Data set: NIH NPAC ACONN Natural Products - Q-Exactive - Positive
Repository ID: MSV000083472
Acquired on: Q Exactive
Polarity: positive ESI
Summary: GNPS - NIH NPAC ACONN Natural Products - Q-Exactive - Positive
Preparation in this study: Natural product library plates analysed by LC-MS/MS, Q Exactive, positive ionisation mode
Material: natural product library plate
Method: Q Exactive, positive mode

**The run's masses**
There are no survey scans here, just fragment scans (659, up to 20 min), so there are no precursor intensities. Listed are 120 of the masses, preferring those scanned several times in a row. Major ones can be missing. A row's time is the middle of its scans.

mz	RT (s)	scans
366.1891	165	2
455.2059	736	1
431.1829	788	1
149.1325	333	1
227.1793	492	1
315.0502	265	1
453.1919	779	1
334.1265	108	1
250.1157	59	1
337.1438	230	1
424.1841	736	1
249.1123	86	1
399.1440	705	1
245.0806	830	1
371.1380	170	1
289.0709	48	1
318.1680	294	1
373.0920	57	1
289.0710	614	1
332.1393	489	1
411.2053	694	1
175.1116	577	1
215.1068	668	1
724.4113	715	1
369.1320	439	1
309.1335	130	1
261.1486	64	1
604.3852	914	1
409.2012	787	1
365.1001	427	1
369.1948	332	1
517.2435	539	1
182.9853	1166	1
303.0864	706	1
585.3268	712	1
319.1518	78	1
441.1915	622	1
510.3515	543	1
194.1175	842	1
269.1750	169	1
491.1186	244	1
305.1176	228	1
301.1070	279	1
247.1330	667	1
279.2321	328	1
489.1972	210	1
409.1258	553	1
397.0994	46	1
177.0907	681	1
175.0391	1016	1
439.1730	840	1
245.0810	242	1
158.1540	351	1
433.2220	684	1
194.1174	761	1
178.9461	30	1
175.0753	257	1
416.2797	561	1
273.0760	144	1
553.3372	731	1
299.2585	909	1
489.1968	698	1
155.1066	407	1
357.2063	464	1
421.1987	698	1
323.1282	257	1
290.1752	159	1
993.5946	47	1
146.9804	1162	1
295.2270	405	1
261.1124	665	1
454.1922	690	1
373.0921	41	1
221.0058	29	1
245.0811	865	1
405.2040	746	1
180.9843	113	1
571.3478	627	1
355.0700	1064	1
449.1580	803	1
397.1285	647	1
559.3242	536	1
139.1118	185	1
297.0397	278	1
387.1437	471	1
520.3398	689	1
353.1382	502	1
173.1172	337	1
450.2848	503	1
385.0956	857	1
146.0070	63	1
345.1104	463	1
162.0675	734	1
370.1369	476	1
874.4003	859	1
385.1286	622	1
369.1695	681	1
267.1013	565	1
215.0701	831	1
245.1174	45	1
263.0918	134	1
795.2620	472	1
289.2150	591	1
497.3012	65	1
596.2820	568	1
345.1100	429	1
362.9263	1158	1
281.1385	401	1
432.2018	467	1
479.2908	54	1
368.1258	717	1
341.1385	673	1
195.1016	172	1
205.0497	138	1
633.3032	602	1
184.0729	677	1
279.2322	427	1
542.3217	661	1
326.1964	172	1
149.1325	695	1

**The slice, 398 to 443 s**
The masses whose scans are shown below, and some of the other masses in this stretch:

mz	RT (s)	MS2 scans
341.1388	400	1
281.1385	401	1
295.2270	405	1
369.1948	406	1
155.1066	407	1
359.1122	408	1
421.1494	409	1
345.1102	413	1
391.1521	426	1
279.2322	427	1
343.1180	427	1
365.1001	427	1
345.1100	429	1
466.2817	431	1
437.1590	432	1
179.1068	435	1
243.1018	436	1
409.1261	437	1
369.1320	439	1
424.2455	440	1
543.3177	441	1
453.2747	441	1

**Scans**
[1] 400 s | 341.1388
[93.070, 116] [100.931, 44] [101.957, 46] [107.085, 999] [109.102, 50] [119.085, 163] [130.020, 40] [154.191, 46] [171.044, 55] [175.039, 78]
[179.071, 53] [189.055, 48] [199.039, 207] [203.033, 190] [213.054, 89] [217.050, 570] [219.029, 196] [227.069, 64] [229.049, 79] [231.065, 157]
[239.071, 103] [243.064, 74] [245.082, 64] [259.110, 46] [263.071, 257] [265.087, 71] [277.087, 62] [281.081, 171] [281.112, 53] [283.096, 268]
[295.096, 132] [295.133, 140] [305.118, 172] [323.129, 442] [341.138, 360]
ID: Composition C20H21O5+; not identified further.
Fragment ions: 93.070 = C7H9+ | 107.085 = C8H11+ | 109.102 = C8H13+ | 119.085 = C9H11+ | 171.044 = C11H7O2+ | 175.039 = C10H7O3+ | 179.071 = C10H11O3+ | 189.055 = C11H9O3+ | 199.039 = C12H7O3+ | 203.033 = C11H7O4+ | 213.054 = C13H9O3+ | 217.050 = C12H9O4+ | 219.029 = C11H7O5+ | 227.069 = C14H11O3+ | 229.049 = C13H9O4+ | 231.065 = C13H11O4+ | 239.071 = C15H11O3+ | 265.087 = C17H13O3+ loss of C3H8O2 | 281.081 = C17H13O4+ loss of C3H8O | 283.096 = C17H15O4+ loss of C3H6O | 295.096 = C18H15O4+ loss of C2H6O | 295.133 = C19H19O3+ loss of CH2O2 | 305.118 = C20H17O3+ loss of 2 H2O | 323.129 = C20H19O4+ loss of H2O | 341.138 = precursor

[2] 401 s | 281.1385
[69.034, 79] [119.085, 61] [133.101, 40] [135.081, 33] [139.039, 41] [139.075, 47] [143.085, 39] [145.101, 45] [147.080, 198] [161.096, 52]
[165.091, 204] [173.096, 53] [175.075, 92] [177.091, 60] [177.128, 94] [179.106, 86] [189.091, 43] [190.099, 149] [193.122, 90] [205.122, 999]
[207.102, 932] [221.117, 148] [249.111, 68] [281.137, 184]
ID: Composition C15H21O5+; not identified further.
Fragment ions: 69.034 = C4H5O+ | 119.085 = C9H11+ | 133.101 = C10H13+ | 139.039 = C7H7O3+ | 139.075 = C8H11O2+ | 145.101 = C11H13+ | 147.080 = C10H11O+ | 161.096 = C11H13O+ | 165.091 = C10H13O2+ | 173.096 = C12H13O+ | 175.075 = C11H11O2+ | 177.091 = C11H13O2+ | 177.128 = C12H17O+ | 179.106 = C11H15O2+ | 189.091 = C12H13O2+ loss of C3H8O3 | 190.099 = C12H14O2+• | 193.122 = C12H17O2+ loss of C3H4O3 | 205.122 = C13H17O2+ loss of C2H4O3 | 207.102 = C12H15O3+ loss of C3H6O2 | 221.117 = C13H17O3+ loss of C2H4O2 | 281.137 = precursor

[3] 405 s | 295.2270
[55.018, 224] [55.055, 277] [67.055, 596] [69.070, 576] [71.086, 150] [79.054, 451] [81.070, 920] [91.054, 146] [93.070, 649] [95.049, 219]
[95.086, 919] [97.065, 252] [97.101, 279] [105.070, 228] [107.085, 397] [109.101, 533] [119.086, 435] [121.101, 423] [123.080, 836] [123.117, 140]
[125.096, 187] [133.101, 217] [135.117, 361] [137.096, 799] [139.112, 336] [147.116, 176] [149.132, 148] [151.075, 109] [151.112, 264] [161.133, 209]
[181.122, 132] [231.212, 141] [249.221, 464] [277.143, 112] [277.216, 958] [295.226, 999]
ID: Composition C18H31O3+; not identified further.
Fragment ions: 55.018 = C3H3O+ | 55.055 = C4H7+ | 67.055 = C5H7+ | 69.070 = C5H9+ | 71.086 = C5H11+ | 79.054 = C6H7+ | 81.070 = C6H9+ | 91.054 = C7H7+ | 93.070 = C7H9+ | 95.049 = C6H7O+ | 95.086 = C7H11+ | 97.065 = C6H9O+ | 97.101 = C7H13+ | 105.070 = C8H9+ | 107.085 = C8H11+ | 109.101 = C8H13+ | 119.086 = C9H11+ | 121.101 = C9H13+ | 123.080 = C8H11O+ | 123.117 = C9H15+ | 125.096 = C8H13O+ | 133.101 = C10H13+ | 135.117 = C10H15+ | 137.096 = C9H13O+ | 139.112 = C9H15O+ | 147.116 = C11H15+ | 149.132 = C11H17+ | 151.075 = C9H11O2+ | 151.112 = C10H15O+ | 161.133 = C12H17+ | 181.122 = C11H17O2+ | 231.212 = C17H27+ loss of CH2O2 + H2O | 249.221 = C17H29O+ loss of CH2O2 | 277.216 = C18H29O2+ loss of H2O | 295.226 = precursor

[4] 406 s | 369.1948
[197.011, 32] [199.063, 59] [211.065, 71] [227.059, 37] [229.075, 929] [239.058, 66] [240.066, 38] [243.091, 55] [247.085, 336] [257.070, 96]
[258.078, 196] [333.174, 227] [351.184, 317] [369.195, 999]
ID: Likely metal adduct ion.

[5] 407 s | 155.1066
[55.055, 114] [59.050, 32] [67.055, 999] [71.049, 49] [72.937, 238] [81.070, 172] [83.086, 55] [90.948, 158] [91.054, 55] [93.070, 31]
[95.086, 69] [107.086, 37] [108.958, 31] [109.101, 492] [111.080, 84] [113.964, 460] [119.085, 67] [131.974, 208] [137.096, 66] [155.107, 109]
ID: Ion C9H15O2+, likely [M+H]+ of C9H14O2; structure open.
Fragment ions: 55.055 = C4H7+ | 67.055 = C5H7+ loss of C4H8O2 | 71.049 = C4H7O+ loss of C5H8O | 81.070 = C6H9+ loss of C3H6O2 | 83.086 = C6H11+ loss of C3H4O2 | 91.054 = C7H7+ | 95.086 = C7H11+ loss of C2H4O2 | 109.101 = C8H13+ loss of CH2O2 | 111.080 = C7H11O+ loss of C2H4O | 119.085 = C9H11+ loss of 2 H2O | 137.096 = C9H13O+ loss of H2O | 155.107 = precursor

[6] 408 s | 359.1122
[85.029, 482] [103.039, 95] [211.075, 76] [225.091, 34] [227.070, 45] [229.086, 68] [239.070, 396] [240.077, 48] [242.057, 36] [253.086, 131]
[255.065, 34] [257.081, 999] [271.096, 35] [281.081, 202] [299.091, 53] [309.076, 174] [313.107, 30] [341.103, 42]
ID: Composition C19H19O7+; not identified further.
Fragment ions: 85.029 = C4H5O2+ | 103.039 = C4H7O3+ | 211.075 = C14H11O2+ | 227.070 = C14H11O3+ | 229.086 = C14H13O3+ | 239.070 = C15H11O3+ | 253.086 = C16H13O3+ | 257.081 = C15H13O4+ | 281.081 = C17H13O4+ loss of C2H6O3 | 299.091 = C17H15O5+ loss of C2H4O2 | 309.076 = C18H13O5+ | 341.103 = C19H17O6+ loss of H2O

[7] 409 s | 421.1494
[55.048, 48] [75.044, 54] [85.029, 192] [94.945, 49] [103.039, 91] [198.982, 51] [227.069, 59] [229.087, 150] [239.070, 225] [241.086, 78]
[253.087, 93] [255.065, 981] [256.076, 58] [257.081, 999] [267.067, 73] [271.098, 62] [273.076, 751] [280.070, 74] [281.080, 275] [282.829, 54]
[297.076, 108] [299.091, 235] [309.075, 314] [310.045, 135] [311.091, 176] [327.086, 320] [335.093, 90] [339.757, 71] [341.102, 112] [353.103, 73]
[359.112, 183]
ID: Ion C21H25O9+, likely [M+H]+ of C21H24O9; structure open.
Possible structures for C21H24O9 [M+H]+ (probability): 31% Chromomycinone, COC(C(=O)C(O)C(C)O)C1Cc2cc3cc(O)c(C)c(O)c3c(O)c2C(=O)C1O | 3% Mensacarcin, COc1cccc2c1C(OC)C13OC1(C2=O)C(O)C(C)C(O)(C(=O)C1OC1C)C3O | 66% none of these
Fragment ions: 75.044 = C3H7O2+ | 85.029 = C4H5O2+ | 103.039 = C4H7O3+ | 229.087 = C14H13O3+ | 239.070 = C15H11O3+ | 241.086 = C15H13O3+ | 253.087 = C16H13O3+ | 255.065 = C15H11O4+ | 257.081 = C15H13O4+ | 273.076 = C15H13O5+ | 299.091 = C17H15O5+ | 309.075 = C18H13O5+ | 311.091 = C18H15O5+ | 327.086 = C18H15O6+ | 341.102 = C19H17O6+ | 353.103 = C20H17O6+ | 359.112 = C19H19O7+ loss of C2H6O2

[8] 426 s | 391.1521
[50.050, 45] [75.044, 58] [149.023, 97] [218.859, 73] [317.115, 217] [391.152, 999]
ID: Tentative composition C22H24NaO5+.
Fragment ions: 75.044 = C3H7O2+ | 149.023 = C8H5O3+ | 317.115 = C19H18NaO3+ loss of C3H6O2 | 391.152 = precursor

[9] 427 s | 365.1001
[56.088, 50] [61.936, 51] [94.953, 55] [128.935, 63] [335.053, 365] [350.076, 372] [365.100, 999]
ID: Ion C19H18NaO6+, likely [M+Na]+ of C19H18O6; structure open.
Possible structures for C19H18O6 [M+Na]+ (probability): 29% zapotin, COc1cccc(OC)c1-c1cc(=O)c2c(OC)c(OC)ccc2o1 | 4% 2-(4-hydroxy-3-methylphenyl)-5,6,7-trimethoxychromen-4-one, COc1cc2oc(-c3ccc(O)c(C)c3)cc(=O)c2c(OC)c1OC | 4% Scutellarein tetramethyl ether, COc1ccc(-c2cc(=O)c3c(OC)c(OC)c(OC)cc3o2)cc1 | 4% 6-Demethoxytangeretin, COc1ccc(-c2cc(=O)c3c(OC)cc(OC)c(OC)c3o2)cc1 | 59% none of these
Fragment ions: 335.053 = C17H12NaO6+ loss of C2H6 | 350.076 = C18H15NaO6+• | 365.100 = precursor

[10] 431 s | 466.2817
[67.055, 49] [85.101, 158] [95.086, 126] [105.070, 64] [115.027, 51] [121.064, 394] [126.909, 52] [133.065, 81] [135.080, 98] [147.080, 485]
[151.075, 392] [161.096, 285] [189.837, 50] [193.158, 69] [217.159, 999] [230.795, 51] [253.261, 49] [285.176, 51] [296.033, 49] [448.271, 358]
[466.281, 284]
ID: Neutral losses: H2O to 448.271. Low-mass fragments fit 135.080 C9H11O+, 121.064 C8H9O+, 105.070 C8H9+, 95.086 C7H11+, 85.101 C6H13+. Formula: undetermined. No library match.

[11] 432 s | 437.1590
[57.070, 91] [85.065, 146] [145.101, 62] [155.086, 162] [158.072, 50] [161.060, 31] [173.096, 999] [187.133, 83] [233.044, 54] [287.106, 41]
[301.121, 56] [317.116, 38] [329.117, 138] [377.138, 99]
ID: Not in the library, but it fragments like methyl 3-(3,4-dihydroxyphenyl)-2-[(2,2-dimethylchromen-6-yl)methyl]-4-methoxy-5-oxofuran-2-carboxylate (COC(=O)C1(Cc2ccc3c(c2)C=CC(C)(C)O3)OC(=O)C(OC)=C1c1ccc(O)c(O)c1) offset by -15.9949 = -O. Ion C25H25O7+, neutral C25H24O7. Likely change: one oxygen fewer (a deoxy form). The scaffold is a hypothesis.
Fragment ions: 145.101 = C11H13+ | 155.086 = C12H11+ | 161.060 = C10H9O2+ | 173.096 = C12H13O+ | 287.106 = C20H15O2+ | 317.116 = C21H17O3+ | 329.117 = C22H17O3+ | 377.138 = C23H21O5+ loss of C2H4O2

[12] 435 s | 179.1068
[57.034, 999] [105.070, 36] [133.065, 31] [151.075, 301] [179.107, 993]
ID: Ion C11H15O2+, likely [M+H]+ of C11H14O2; structure open.
Possible structures for C11H14O2 [M+H]+ (probability): 19% 1-(4-ethoxyphenyl)propan-1-one, CCOc1ccc(C(=O)CC)cc1 | 5% 5-phenylvaleric acid, O=C(O)CCCCc1ccccc1 | 76% none of these
Fragment ions: 57.034 = C3H5O+ | 151.075 = C9H11O2+ loss of C2H4 | 179.107 = precursor

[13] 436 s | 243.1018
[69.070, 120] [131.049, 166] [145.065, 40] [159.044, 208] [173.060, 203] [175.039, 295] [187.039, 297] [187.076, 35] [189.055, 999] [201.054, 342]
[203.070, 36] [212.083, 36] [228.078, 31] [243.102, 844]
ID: Composition C15H15O3+; not identified further. Likely class: Coumarins and derivatives.
Fragment ions: 69.070 = C5H9+ | 131.049 = C9H7O+ | 159.044 = C10H7O2+ loss of C5H8O | 173.060 = C11H9O2+ loss of C4H6O | 175.039 = C10H7O3+ loss of C5H8 | 187.039 = C11H7O3+ loss of C4H8 | 189.055 = C11H9O3+ loss of C4H6 | 201.054 = C12H9O3+ loss of C3H6 | 243.102 = precursor

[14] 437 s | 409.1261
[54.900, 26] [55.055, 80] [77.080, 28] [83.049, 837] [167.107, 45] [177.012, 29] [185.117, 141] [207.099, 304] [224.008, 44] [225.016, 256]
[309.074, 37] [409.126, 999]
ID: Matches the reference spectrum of [3-hydroxy-3-methyl-1-(7-oxofuro[3,2-g]chromen-9-yl)oxybutan-2-yl] (Z)-2-methylbut-2-enoate. Formula C21H22O7, ion [M+Na]+, structure CC=C(C)C(=O)OC(COc1c2occc2cc2ccc(=O)oc12)C(C)(C)O. Could also be [3-hydroxy-2-methyl-4-(7-oxofuro[3,2-g]chromen-9-yl)oxybutan-2-yl] (Z)-2-methylbut-2-enoate (CC=C(C)C(=O)OC(C)(C)C(O)COc1c2occc2cc2ccc(=O)oc12).
Fragment ions: 55.055 = C4H7+ | 83.049 = C5H7O+ | 167.107 = C10H15O2+ | 185.117 = C10H17O3+ | 207.099 = C10H16NaO3+ | 225.016 = C11H6NaO4+ | 309.074 = C16H14NaO5+ | 409.126 = precursor

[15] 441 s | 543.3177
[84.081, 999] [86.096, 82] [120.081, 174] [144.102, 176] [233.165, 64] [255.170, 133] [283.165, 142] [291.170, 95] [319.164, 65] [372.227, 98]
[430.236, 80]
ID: Tentatively CCC(C)C1NC(=O)C(Cc2ccccc2)NC(=O)C(CCCCCC(=O)O)NC(=O)C2CCCCN2C1=O or a related isomer (C29H42N4O6, [M+H]+). Likely class: Carboxylic acids and derivatives.
Fragment ions: 84.081 = C5H10N+ | 86.096 = C5H12N+ | 120.081 = C8H10N+ | 144.102 = C7H14NO2+ | 233.165 = C14H21N2O+ | 255.170 = C13H23N2O3+ | 283.165 = C14H23N2O4+ | 291.170 = C16H23N2O3+ | 319.164 = C17H23N2O4+ | 372.227 = C21H30N3O3+

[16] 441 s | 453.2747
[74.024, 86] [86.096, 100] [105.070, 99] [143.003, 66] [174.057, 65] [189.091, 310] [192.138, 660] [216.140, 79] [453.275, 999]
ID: Tentative composition C27H37N2O4+.
Possible structures (probability): 16% CCCCN1C(=O)CCC(C(=O)NCc2ccccc2COCC)C1c1ccccc1OC as [M+H]+ | 10% CCOCCN1C(=O)N(CCOCC)C(Cc2ccccc2)C(O)C(O)C1Cc1ccccc1 as [M+H-H2O]+ | 7% CCCCN1C(=O)CCC(C(=O)NCc2ccc(COCC)cc2)C1c1ccccc1OC as [M+H]+ | 5% CCCCN1C(=O)CCC(C(=O)NCc2ccccc2OC(C)C)C1c1ccccc1OC as [M+H]+ | 4% CCCCN1C(=O)CCC(C(=O)NCCCc2ccc(OC)cc2)C1c1ccccc1OC as [M+H]+ | 58% none of these
Fragment ions: 74.024 = C2H4NO2+ | 86.096 = C5H12N+ | 105.070 = C8H9+ | 189.091 = C12H13O2+ | 192.138 = C12H18NO+ | 453.275 = precursor

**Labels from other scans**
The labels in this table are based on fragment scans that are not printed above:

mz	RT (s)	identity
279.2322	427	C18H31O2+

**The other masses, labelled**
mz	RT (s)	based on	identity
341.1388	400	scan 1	C20H21O5+
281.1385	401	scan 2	C15H21O5+
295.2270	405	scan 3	C18H31O3+
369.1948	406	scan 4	probably a metal adduct ion
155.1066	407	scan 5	probably C9H14O2 [M+H]+
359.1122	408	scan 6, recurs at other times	C19H19O7+ (perhaps background, or a peak's tail)
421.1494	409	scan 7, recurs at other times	probably C21H24O9 [M+H]+ (perhaps background, or a peak's tail)
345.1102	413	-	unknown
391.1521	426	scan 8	tentatively C22H24NaO5+
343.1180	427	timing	probably [M+H]+ of the molecule that gives 365.1001 (C19H18O6)
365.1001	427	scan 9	probably C19H18O6 [M+Na]+
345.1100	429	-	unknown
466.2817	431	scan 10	unknown
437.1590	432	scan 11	C25H25O7+
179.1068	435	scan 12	probably C11H14O2 [M+H]+
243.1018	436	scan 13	C15H15O3+
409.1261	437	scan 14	putatively [3-hydroxy-3-methyl-1-(7-oxofuro[3,2-g]chromen-9-yl)oxybutan-2-yl] (Z)-2-methylbut-2-enoate or an isomer, C21H22O7 [M+Na]+
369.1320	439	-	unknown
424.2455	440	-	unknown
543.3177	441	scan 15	tentatively CCC(C)C1NC(=O)C(Cc2ccccc2)NC(=O)C(CCCCCC(=O)O)NC(=O)C2CCCCN2C1=O or an isomer, C29H42N4O6 [M+H]+
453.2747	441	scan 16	tentatively C27H37N2O4+

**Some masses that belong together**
- At 427 s, 2 masses probably come from one molecule, C19H18O6: 365.1001 [M+Na]+ and 343.1180 [M+H]+.